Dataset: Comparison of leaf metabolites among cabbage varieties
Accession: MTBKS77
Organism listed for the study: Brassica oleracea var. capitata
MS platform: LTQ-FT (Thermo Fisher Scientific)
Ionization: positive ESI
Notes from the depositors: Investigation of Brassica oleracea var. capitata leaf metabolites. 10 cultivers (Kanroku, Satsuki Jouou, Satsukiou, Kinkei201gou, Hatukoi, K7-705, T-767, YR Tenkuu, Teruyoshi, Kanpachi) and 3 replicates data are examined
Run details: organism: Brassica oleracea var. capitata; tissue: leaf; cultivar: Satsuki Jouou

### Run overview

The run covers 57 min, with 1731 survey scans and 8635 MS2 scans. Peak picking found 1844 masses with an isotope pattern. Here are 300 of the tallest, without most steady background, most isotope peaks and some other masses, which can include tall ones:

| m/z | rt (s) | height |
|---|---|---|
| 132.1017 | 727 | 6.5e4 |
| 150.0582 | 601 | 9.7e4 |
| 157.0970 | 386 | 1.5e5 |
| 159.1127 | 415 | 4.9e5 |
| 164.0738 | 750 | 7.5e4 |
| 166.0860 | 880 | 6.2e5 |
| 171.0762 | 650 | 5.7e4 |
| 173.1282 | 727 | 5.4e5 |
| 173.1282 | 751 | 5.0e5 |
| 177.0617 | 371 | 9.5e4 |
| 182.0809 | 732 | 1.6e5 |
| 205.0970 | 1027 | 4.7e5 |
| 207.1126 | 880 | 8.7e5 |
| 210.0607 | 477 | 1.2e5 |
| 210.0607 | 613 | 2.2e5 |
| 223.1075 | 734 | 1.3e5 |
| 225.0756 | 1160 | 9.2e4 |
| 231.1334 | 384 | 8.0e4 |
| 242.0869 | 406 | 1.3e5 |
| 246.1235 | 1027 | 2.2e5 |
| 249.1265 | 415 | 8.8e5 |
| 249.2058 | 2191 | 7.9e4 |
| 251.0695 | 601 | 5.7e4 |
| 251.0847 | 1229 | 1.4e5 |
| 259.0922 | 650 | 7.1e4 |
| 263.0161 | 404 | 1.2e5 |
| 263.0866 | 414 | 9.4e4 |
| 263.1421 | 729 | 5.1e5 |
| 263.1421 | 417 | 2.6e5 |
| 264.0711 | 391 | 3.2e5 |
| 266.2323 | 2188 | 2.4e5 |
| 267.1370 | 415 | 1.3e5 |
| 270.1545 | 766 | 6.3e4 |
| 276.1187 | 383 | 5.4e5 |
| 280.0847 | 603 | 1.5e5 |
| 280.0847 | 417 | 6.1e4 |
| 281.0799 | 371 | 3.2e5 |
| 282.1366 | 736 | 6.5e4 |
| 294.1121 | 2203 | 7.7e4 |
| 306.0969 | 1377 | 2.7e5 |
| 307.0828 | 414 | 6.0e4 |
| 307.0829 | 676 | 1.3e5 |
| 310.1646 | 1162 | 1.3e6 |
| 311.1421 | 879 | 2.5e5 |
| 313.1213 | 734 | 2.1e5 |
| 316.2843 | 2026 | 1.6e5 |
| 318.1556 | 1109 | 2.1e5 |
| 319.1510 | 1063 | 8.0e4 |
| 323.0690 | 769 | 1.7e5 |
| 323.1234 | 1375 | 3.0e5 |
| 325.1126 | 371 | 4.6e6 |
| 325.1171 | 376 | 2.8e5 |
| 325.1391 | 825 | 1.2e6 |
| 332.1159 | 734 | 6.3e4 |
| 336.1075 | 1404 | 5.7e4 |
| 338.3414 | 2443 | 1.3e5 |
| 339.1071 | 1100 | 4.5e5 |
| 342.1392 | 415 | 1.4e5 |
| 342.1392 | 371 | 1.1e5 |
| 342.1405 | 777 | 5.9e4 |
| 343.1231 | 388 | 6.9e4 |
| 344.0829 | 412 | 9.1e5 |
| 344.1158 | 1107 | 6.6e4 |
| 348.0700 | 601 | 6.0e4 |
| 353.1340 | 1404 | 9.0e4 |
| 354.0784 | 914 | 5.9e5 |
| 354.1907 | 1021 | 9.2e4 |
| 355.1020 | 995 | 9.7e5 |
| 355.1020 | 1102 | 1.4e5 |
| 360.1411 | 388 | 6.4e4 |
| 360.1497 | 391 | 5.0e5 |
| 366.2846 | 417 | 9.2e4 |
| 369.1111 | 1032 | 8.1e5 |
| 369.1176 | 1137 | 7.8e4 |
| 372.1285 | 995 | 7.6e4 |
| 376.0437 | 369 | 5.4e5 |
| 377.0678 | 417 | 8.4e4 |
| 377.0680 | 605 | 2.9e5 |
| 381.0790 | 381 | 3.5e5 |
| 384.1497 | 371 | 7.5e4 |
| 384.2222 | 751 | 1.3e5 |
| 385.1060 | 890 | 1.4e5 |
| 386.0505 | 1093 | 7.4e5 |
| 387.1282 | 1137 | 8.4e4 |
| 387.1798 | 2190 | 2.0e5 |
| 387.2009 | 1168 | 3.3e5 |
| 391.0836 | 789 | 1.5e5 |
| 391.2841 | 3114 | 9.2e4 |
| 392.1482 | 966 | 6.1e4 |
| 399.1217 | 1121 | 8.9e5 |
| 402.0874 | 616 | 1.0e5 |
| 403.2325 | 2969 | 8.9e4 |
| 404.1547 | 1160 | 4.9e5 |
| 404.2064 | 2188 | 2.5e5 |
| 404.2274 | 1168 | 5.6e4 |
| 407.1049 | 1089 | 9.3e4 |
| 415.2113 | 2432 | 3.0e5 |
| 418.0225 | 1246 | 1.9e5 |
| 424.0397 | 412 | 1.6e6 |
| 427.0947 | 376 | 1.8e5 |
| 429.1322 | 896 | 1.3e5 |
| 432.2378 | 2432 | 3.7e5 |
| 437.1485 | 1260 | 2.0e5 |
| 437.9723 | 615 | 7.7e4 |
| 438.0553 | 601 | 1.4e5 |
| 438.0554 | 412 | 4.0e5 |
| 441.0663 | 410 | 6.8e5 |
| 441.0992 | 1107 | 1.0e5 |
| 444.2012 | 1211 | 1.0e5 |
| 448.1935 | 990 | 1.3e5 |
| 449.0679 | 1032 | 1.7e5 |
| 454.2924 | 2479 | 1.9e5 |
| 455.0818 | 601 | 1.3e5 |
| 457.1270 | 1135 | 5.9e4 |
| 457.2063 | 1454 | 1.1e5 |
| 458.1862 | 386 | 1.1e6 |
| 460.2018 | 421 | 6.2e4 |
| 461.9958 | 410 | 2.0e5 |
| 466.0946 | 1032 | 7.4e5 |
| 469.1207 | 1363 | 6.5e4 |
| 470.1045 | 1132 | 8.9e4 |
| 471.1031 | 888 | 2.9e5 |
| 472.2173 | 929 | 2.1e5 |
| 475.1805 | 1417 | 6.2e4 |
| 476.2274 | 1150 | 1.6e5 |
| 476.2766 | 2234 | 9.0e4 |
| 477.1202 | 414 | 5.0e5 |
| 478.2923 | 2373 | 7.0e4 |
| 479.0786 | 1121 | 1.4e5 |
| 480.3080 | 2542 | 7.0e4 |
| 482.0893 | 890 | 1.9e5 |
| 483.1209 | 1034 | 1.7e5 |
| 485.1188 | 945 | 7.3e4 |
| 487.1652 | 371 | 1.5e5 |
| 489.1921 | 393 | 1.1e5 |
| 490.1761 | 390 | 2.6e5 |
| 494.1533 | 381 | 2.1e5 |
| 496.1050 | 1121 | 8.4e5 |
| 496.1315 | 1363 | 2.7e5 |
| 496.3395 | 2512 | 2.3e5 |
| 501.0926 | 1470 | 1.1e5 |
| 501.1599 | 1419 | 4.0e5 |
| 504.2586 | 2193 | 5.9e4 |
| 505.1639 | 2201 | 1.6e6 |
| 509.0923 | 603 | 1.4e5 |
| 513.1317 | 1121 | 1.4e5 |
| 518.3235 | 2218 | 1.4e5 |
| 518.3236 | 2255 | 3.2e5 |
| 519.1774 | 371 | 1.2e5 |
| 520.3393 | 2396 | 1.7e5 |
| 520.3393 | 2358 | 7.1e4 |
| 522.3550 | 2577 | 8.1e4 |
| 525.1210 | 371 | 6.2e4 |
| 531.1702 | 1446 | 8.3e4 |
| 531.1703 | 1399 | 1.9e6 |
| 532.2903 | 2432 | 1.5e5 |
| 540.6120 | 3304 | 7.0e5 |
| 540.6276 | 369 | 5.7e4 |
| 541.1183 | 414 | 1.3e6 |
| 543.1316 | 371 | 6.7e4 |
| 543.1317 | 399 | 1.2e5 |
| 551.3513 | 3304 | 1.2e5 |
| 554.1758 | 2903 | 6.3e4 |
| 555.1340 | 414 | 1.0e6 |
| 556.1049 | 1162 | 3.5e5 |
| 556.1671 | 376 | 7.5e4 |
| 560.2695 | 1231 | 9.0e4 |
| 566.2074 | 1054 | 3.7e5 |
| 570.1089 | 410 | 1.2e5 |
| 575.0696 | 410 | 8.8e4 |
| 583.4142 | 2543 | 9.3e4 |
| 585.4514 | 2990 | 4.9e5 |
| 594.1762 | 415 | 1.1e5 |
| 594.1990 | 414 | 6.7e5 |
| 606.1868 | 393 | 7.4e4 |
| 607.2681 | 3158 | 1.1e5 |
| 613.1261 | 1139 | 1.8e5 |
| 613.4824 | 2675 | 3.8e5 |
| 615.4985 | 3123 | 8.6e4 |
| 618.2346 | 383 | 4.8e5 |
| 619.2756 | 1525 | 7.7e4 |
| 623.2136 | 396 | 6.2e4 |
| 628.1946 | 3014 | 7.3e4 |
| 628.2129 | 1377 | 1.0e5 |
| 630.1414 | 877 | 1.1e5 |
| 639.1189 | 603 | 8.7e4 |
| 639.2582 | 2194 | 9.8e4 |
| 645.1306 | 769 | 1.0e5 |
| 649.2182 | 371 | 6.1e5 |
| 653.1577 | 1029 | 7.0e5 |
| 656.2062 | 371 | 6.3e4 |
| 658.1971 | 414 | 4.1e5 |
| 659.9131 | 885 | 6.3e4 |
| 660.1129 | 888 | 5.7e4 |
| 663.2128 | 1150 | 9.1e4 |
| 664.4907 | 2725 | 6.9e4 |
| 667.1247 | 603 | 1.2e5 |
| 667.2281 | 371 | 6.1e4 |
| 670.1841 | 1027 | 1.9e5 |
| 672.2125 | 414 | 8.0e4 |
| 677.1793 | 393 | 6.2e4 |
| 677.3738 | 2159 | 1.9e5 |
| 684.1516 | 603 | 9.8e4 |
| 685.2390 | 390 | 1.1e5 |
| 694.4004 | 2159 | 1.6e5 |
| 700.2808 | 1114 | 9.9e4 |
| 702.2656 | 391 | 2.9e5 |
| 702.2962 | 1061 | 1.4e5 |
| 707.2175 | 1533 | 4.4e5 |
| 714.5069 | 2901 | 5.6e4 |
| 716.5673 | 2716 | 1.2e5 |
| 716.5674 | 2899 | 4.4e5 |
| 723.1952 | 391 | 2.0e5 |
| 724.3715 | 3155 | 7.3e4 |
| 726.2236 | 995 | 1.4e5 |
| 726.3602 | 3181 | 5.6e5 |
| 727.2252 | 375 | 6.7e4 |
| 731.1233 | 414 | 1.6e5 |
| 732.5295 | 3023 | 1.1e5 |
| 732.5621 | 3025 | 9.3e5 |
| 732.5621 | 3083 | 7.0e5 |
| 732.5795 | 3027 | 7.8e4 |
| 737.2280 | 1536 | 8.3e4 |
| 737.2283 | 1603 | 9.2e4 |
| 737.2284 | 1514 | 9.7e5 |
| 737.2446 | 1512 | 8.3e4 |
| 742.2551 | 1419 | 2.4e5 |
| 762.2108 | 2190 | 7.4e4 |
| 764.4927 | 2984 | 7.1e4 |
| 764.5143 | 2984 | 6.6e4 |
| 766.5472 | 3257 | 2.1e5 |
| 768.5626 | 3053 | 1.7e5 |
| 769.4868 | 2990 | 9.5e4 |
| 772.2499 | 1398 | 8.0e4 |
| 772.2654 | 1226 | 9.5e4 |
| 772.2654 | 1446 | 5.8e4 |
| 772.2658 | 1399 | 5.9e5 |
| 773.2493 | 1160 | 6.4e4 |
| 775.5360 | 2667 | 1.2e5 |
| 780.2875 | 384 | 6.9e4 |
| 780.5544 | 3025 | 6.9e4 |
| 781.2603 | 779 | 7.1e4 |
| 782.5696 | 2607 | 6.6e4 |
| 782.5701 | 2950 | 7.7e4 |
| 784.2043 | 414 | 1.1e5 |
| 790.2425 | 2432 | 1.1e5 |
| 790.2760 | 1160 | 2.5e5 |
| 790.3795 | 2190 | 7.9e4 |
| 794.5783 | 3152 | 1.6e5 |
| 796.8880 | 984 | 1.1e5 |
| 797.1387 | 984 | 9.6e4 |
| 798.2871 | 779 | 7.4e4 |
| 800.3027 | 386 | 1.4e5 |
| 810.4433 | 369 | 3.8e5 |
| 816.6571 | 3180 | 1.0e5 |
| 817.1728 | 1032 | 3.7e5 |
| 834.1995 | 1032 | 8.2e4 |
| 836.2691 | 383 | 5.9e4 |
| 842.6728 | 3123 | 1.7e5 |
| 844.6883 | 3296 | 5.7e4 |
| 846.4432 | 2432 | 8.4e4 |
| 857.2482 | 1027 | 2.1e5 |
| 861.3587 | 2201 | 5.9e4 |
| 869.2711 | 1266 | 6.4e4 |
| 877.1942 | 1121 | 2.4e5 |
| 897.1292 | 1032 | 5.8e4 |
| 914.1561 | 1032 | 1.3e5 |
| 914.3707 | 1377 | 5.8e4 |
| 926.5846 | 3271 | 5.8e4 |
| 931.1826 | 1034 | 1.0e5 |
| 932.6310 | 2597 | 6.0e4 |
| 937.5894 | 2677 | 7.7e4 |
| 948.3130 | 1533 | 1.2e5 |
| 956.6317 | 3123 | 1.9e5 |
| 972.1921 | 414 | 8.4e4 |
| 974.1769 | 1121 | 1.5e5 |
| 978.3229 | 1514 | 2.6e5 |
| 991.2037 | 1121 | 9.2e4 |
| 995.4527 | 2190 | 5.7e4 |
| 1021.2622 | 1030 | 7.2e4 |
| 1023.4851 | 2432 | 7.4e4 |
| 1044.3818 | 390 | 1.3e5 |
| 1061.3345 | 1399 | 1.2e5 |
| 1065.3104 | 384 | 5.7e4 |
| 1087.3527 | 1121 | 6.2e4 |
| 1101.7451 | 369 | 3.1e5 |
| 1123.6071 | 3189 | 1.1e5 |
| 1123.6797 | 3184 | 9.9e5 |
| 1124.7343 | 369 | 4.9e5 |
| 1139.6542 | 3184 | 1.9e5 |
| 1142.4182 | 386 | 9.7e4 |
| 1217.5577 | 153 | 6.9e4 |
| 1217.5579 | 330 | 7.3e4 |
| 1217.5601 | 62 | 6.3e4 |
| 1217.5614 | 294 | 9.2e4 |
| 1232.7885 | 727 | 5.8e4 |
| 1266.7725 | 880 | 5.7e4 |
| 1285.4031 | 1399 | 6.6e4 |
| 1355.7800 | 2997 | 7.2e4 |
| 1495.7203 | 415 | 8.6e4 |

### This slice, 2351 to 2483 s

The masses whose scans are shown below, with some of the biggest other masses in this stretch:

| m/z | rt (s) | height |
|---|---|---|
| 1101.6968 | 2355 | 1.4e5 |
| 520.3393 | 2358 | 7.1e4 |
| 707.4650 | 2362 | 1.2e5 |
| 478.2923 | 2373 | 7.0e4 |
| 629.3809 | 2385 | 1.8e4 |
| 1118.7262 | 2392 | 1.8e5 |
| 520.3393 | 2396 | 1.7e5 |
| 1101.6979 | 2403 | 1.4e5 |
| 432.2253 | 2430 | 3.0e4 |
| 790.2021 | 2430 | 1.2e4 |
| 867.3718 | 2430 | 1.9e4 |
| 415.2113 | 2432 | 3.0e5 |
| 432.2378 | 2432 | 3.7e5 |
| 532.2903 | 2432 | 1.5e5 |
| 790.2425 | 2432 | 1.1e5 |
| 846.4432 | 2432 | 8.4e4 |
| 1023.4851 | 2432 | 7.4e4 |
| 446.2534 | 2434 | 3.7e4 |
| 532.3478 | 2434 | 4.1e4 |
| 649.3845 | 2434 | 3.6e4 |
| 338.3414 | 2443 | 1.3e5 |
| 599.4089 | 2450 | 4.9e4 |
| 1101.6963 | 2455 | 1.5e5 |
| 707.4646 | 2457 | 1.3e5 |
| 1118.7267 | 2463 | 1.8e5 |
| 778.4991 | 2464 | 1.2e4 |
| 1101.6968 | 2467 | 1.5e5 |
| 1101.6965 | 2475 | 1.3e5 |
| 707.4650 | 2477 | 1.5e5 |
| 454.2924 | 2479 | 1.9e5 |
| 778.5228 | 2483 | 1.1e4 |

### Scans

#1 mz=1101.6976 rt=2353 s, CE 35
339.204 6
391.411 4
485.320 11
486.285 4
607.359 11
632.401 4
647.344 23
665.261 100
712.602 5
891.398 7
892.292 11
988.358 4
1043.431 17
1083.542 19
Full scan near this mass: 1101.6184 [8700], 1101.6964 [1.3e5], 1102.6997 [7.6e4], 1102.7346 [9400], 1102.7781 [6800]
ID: Tentatively Aureobasidin A, CCC(C)C1NC(=O)C2CCCN2C(=O)C(Cc2ccccc2)N(C)C(=O)C(Cc2ccccc2)NC(=O)C(C(C)C)N(C)C(=O)C(C(C)CC)OC(=O)C(C(C)(C)O)N(C)C(=O)C(CC(C)C)NC(=O)C(C(C)C)N(C)C1=O or a related isomer (C60H92N8O11, [M+H]+). Estimated probability 0.56.
Peak assignments: 665.261 C32H37N6O10+

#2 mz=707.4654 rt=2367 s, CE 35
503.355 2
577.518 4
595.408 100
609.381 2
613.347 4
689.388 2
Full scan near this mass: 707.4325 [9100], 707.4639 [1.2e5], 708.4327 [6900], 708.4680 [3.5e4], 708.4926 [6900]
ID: A weak lead: PA 35:3, C38H69O8P, [M+Na]+. This ion alone may not settle the call. Estimated probability 0.60.

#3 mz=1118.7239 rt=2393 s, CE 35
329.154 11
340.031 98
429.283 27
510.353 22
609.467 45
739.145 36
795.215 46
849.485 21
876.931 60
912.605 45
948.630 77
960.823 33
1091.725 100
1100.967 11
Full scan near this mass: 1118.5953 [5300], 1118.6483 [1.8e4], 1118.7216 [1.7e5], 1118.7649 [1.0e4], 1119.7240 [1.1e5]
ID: Ion formula probably C60H96N9O11+. This ion alone may not settle the call. Some main peaks are unassigned, so the spectrum may be mixed.

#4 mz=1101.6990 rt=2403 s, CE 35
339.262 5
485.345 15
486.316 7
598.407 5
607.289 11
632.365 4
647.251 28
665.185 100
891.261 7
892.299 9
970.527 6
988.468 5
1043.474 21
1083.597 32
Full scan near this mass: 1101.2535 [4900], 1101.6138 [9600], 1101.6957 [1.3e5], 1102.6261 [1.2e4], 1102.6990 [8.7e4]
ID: Ion formula probably C60H93N8O11+. This scan alone may not settle the call. Some main peaks are unassigned, so the spectrum may be mixed.

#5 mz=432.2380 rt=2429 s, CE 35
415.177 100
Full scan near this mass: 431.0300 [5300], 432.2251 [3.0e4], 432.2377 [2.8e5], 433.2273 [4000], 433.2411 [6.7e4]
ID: Ion formula probably C24H34NO6+. This scan alone may not settle the call. Some main peaks are unassigned, so the spectrum may be mixed.

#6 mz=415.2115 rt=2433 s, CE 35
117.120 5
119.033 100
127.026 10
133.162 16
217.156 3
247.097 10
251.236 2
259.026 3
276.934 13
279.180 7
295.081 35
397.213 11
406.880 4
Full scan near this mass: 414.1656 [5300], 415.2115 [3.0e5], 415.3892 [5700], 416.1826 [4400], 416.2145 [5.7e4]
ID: Ion formula probably C24H31O6+. This ion alone may not settle the call. Estimated probability 0.81.
Peak assignments: 119.033 C4H7O4+; 247.097 C14H15O4+

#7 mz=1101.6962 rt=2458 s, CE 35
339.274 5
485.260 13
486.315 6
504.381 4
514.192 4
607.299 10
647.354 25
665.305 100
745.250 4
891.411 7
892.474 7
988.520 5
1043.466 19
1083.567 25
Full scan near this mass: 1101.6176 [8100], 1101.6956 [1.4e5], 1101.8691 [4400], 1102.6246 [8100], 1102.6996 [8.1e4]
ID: Tentatively Aureobasidin A, CCC(C)C1NC(=O)C2CCCN2C(=O)C(Cc2ccccc2)N(C)C(=O)C(Cc2ccccc2)NC(=O)C(C(C)C)N(C)C(=O)C(C(C)CC)OC(=O)C(C(C)(C)O)N(C)C(=O)C(CC(C)C)NC(=O)C(C(C)C)N(C)C1=O or a related isomer (C60H92N8O11, [M+H]+). This scan alone may not settle the call. Estimated probability 0.52.
Peak assignments: 892.474 C46H66N7O11+

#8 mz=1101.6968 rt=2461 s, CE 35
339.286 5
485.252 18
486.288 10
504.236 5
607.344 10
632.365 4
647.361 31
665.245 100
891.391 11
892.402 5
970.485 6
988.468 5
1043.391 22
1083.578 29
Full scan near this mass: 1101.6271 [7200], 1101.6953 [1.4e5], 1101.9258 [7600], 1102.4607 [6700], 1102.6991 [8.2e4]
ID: Tentatively Aureobasidin A, CCC(C)C1NC(=O)C2CCCN2C(=O)C(Cc2ccccc2)N(C)C(=O)C(Cc2ccccc2)NC(=O)C(C(C)C)N(C)C(=O)C(C(C)CC)OC(=O)C(C(C)(C)O)N(C)C(=O)C(CC(C)C)NC(=O)C(C(C)C)N(C)C1=O or a related isomer (C60H92N8O11, [M+H]+). Estimated probability 0.56.
Peak assignments: 665.245 C33H37N4O11+

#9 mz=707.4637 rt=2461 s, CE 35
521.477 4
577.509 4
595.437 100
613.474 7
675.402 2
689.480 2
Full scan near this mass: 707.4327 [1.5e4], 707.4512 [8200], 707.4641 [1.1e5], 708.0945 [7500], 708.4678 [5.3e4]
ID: Ion formula probably C38H69NaO8P+. This ion alone may not settle the call. Estimated probability 0.51.

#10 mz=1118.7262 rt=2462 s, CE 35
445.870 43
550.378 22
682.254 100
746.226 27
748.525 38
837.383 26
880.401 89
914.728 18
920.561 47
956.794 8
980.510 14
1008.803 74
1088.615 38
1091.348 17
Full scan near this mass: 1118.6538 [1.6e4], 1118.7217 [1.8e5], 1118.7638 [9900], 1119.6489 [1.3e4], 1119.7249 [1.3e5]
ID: Ion formula probably C60H96N9O11+. This ion alone may not settle the call. Some main peaks are unassigned, so the spectrum may be mixed.

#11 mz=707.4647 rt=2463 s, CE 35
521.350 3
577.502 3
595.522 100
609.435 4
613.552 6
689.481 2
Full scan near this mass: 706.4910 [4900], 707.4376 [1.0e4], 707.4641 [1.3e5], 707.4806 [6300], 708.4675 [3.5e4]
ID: Ion formula probably C38H69NaO8P+. This ion alone may not settle the call. Some main peaks are unassigned, so the spectrum may be mixed.

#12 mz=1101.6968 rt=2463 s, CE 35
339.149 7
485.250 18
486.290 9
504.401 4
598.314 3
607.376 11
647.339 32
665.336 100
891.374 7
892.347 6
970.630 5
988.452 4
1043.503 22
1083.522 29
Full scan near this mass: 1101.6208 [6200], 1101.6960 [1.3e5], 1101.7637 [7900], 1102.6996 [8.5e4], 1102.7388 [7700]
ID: Tentatively Aureobasidin A, CCC(C)C1NC(=O)C2CCCN2C(=O)C(Cc2ccccc2)N(C)C(=O)C(Cc2ccccc2)NC(=O)C(C(C)C)N(C)C(=O)C(C(C)CC)OC(=O)C(C(C)(C)O)N(C)C(=O)C(CC(C)C)NC(=O)C(C(C)C)N(C)C1=O or a related isomer (C60H92N8O11, [M+H]+). This scan alone may not settle the call. Estimated probability 0.52.

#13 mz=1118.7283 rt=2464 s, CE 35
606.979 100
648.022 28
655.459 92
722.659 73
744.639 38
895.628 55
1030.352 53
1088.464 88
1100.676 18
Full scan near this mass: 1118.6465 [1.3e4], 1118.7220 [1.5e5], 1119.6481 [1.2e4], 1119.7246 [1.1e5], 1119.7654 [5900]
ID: Ion formula probably C60H96N9O11+. This ion alone may not settle the call. Some main peaks are unassigned, so the spectrum may be mixed.

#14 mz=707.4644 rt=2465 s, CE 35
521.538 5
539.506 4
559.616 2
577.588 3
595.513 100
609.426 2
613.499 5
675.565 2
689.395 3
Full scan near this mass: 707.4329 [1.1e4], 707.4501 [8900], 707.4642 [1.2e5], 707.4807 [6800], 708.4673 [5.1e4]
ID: Ion formula probably C38H69NaO8P+. This ion alone may not settle the call. Some main peaks are unassigned, so the spectrum may be mixed.

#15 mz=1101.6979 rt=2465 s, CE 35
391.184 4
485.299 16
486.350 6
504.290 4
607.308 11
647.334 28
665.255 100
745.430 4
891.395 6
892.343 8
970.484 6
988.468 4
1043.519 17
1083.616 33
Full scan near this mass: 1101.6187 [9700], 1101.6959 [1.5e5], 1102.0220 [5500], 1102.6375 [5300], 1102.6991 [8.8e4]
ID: Tentatively Aureobasidin A, CCC(C)C1NC(=O)C2CCCN2C(=O)C(Cc2ccccc2)N(C)C(=O)C(Cc2ccccc2)NC(=O)C(C(C)C)N(C)C(=O)C(C(C)CC)OC(=O)C(C(C)(C)O)N(C)C(=O)C(CC(C)C)NC(=O)C(C(C)C)N(C)C1=O or a related isomer (C60H92N8O11, [M+H]+). This scan alone may not settle the call. Estimated probability 0.52.
Peak assignments: 665.255 C32H37N6O10+

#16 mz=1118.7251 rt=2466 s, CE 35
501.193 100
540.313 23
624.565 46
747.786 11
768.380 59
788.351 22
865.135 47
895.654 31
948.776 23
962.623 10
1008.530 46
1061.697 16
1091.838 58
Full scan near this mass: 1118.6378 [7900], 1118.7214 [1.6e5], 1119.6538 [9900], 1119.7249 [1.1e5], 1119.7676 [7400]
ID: Ion formula probably C60H96N9O11+. This ion alone may not settle the call. Estimated probability 0.83.
Peak assignments: 768.380 C39H54N5O11+

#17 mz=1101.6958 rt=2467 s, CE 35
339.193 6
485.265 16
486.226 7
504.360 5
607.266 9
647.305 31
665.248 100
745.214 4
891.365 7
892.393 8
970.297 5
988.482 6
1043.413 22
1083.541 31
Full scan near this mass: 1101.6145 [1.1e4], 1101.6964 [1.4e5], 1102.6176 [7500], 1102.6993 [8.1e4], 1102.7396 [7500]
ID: Tentatively Aureobasidin A, CCC(C)C1NC(=O)C2CCCN2C(=O)C(Cc2ccccc2)N(C)C(=O)C(Cc2ccccc2)NC(=O)C(C(C)C)N(C)C(=O)C(C(C)CC)OC(=O)C(C(C)(C)O)N(C)C(=O)C(CC(C)C)NC(=O)C(C(C)C)N(C)C1=O or a related isomer (C60H92N8O11, [M+H]+). This scan alone may not settle the call. Estimated probability 0.52.
Peak assignments: 665.248 C33H37N4O11+

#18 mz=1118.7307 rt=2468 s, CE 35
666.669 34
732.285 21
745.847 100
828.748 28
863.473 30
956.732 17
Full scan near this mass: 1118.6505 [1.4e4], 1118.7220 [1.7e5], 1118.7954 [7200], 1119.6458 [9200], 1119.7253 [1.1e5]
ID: Ion formula probably C60H96N9O11+. This ion alone may not settle the call. Some main peaks are unassigned, so the spectrum may be mixed.

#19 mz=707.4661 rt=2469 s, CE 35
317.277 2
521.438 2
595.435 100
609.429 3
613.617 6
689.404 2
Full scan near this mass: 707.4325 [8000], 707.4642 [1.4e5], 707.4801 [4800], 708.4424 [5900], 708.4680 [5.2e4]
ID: A weak lead: PA 35:3, C38H69O8P, [M+Na]+. This ion alone may not settle the call. Estimated probability 0.59.

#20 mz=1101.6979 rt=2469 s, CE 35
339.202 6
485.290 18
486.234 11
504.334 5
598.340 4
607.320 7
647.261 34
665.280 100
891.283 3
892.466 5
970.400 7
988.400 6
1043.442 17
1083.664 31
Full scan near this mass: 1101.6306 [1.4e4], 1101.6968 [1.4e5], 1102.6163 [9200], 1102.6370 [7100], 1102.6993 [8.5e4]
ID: Tentatively Aureobasidin A, CCC(C)C1NC(=O)C2CCCN2C(=O)C(Cc2ccccc2)N(C)C(=O)C(Cc2ccccc2)NC(=O)C(C(C)C)N(C)C(=O)C(C(C)CC)OC(=O)C(C(C)(C)O)N(C)C(=O)C(CC(C)C)NC(=O)C(C(C)C)N(C)C1=O or a related isomer (C60H92N8O11, [M+H]+). This scan alone may not settle the call. Estimated probability 0.52.
Peak assignments: 665.280 C34H41N4O10+

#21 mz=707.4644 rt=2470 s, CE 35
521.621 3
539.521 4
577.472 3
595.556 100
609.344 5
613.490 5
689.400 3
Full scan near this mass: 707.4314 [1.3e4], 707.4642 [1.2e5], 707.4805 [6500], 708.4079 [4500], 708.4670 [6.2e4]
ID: Ion formula probably C38H69NaO8P+. This ion alone may not settle the call. Some main peaks are unassigned, so the spectrum may be mixed.

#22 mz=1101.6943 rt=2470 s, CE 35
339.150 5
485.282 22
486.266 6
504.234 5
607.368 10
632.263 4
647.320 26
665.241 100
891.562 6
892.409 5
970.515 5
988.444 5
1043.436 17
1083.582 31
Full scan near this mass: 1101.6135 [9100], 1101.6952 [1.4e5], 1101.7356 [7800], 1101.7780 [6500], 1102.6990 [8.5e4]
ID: Tentatively Aureobasidin A, CCC(C)C1NC(=O)C2CCCN2C(=O)C(Cc2ccccc2)N(C)C(=O)C(Cc2ccccc2)NC(=O)C(C(C)C)N(C)C(=O)C(C(C)CC)OC(=O)C(C(C)(C)O)N(C)C(=O)C(CC(C)C)NC(=O)C(C(C)C)N(C)C1=O or a related isomer (C60H92N8O11, [M+H]+). This scan alone may not settle the call. Estimated probability 0.52.
Peak assignments: 665.241 C33H37N4O11+

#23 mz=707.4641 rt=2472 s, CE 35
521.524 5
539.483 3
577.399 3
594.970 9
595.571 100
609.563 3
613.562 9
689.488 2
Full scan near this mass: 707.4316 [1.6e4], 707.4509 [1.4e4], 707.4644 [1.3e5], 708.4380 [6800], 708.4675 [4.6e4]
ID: Ion formula probably C38H69NaO8P+. This ion alone may not settle the call. Some main peaks are unassigned, so the spectrum may be mixed.

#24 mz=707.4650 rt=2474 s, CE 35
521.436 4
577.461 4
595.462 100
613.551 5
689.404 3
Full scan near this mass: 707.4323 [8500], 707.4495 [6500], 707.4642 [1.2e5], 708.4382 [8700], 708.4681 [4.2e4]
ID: A weak lead: PA 35:3, C38H69O8P, [M+Na]+. This ion alone may not settle the call. Estimated probability 0.65.

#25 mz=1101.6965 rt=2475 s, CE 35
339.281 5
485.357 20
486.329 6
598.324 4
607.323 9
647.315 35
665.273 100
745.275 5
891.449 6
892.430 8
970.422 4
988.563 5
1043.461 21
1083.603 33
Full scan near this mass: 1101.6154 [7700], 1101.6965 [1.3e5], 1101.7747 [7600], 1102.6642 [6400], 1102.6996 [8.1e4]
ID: Tentatively Aureobasidin A, CCC(C)C1NC(=O)C2CCCN2C(=O)C(Cc2ccccc2)N(C)C(=O)C(Cc2ccccc2)NC(=O)C(C(C)C)N(C)C(=O)C(C(C)CC)OC(=O)C(C(C)(C)O)N(C)C(=O)C(CC(C)C)NC(=O)C(C(C)C)N(C)C1=O or a related isomer (C60H92N8O11, [M+H]+). This scan alone may not settle the call. Estimated probability 0.52.

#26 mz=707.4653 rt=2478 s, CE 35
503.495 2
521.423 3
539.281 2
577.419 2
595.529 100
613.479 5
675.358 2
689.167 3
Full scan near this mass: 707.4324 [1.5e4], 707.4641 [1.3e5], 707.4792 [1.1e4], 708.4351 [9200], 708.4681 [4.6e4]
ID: Ion formula probably C38H69NaO8P+. This ion alone may not settle the call. Some main peaks are unassigned, so the spectrum may be mixed.

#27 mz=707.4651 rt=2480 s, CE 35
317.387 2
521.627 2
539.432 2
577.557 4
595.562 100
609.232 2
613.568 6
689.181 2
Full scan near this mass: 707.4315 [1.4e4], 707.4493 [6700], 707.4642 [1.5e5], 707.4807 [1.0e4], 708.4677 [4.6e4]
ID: Ion formula probably C38H69NaO8P+. This ion alone may not settle the call. Some main peaks are unassigned, so the spectrum may be mixed.

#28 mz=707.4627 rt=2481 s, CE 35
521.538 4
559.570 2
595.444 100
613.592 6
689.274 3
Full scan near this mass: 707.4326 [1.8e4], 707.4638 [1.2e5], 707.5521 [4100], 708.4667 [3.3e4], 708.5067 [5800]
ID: A weak lead: PA 35:3, C38H69O8P, [M+Na]+. This ion alone may not settle the call. Estimated probability 0.63.

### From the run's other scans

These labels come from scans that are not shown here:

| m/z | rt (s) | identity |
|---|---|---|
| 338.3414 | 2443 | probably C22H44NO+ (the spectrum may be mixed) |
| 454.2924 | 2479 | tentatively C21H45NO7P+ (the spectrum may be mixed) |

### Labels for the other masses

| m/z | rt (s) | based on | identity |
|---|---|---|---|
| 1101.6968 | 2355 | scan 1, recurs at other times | tentatively Aureobasidin A or an isomer, C60H92N8O11 [M+H]+ (perhaps background, or a peak's tail) |
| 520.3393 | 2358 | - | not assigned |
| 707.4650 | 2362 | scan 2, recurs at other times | tentatively PA 35:3, C38H69O8P [M+Na]+ (perhaps background, or a peak's tail) |
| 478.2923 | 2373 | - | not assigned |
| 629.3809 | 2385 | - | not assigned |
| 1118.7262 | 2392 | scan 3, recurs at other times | tentatively C60H96N9O11+ (the spectrum may be mixed) (perhaps background, or a peak's tail) |
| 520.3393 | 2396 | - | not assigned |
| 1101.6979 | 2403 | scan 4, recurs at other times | tentatively C60H93N8O11+ (the spectrum may be mixed) (perhaps background, or a peak's tail) |
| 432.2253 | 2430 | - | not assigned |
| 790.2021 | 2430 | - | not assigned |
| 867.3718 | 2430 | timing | probably [2M+K]+ of the molecule that gives 432.2378 (tentatively C24H30O6) |
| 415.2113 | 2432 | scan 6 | tentatively C24H31O6+ |
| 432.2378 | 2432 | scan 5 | tentatively C24H34NO6+ (the spectrum may be mixed), which with 846.4432 and 867.3718 fits [M+NH4]+ of C24H30O6 |
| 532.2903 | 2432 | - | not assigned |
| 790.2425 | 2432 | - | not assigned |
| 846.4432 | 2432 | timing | probably [2M+NH4]+ of the molecule that gives 432.2378 (tentatively C24H30O6) |
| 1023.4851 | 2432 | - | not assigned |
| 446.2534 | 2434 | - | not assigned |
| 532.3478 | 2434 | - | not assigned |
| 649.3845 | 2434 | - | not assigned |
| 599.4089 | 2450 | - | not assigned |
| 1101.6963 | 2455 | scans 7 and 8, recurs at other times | tentatively Aureobasidin A or an isomer, C60H92N8O11 [M+H]+ (perhaps background, or a peak's tail) |
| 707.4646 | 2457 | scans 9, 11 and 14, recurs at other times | tentatively C38H69NaO8P+ (perhaps background, or a peak's tail) |
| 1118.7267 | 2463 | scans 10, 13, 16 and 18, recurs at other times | tentatively C60H96N9O11+ (the spectrum may be mixed) (perhaps background, or a peak's tail) |
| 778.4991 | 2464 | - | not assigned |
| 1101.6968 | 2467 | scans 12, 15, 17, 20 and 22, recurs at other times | tentatively Aureobasidin A or an isomer, C60H92N8O11 [M+H]+ (perhaps background, or a peak's tail) |
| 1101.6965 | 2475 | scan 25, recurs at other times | tentatively Aureobasidin A or an isomer, C60H92N8O11 [M+H]+ (perhaps background, or a peak's tail) |
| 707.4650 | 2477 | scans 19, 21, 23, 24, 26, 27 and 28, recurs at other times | tentatively PA 35:3, C38H69O8P [M+Na]+ (perhaps background, or a peak's tail) |
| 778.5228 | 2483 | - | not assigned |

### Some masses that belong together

- At 2432 s, 3 masses probably come from one molecule, C24H30O6: 432.2378 [M+NH4]+, 846.4432 [2M+NH4]+ and 867.3718 [2M+K]+.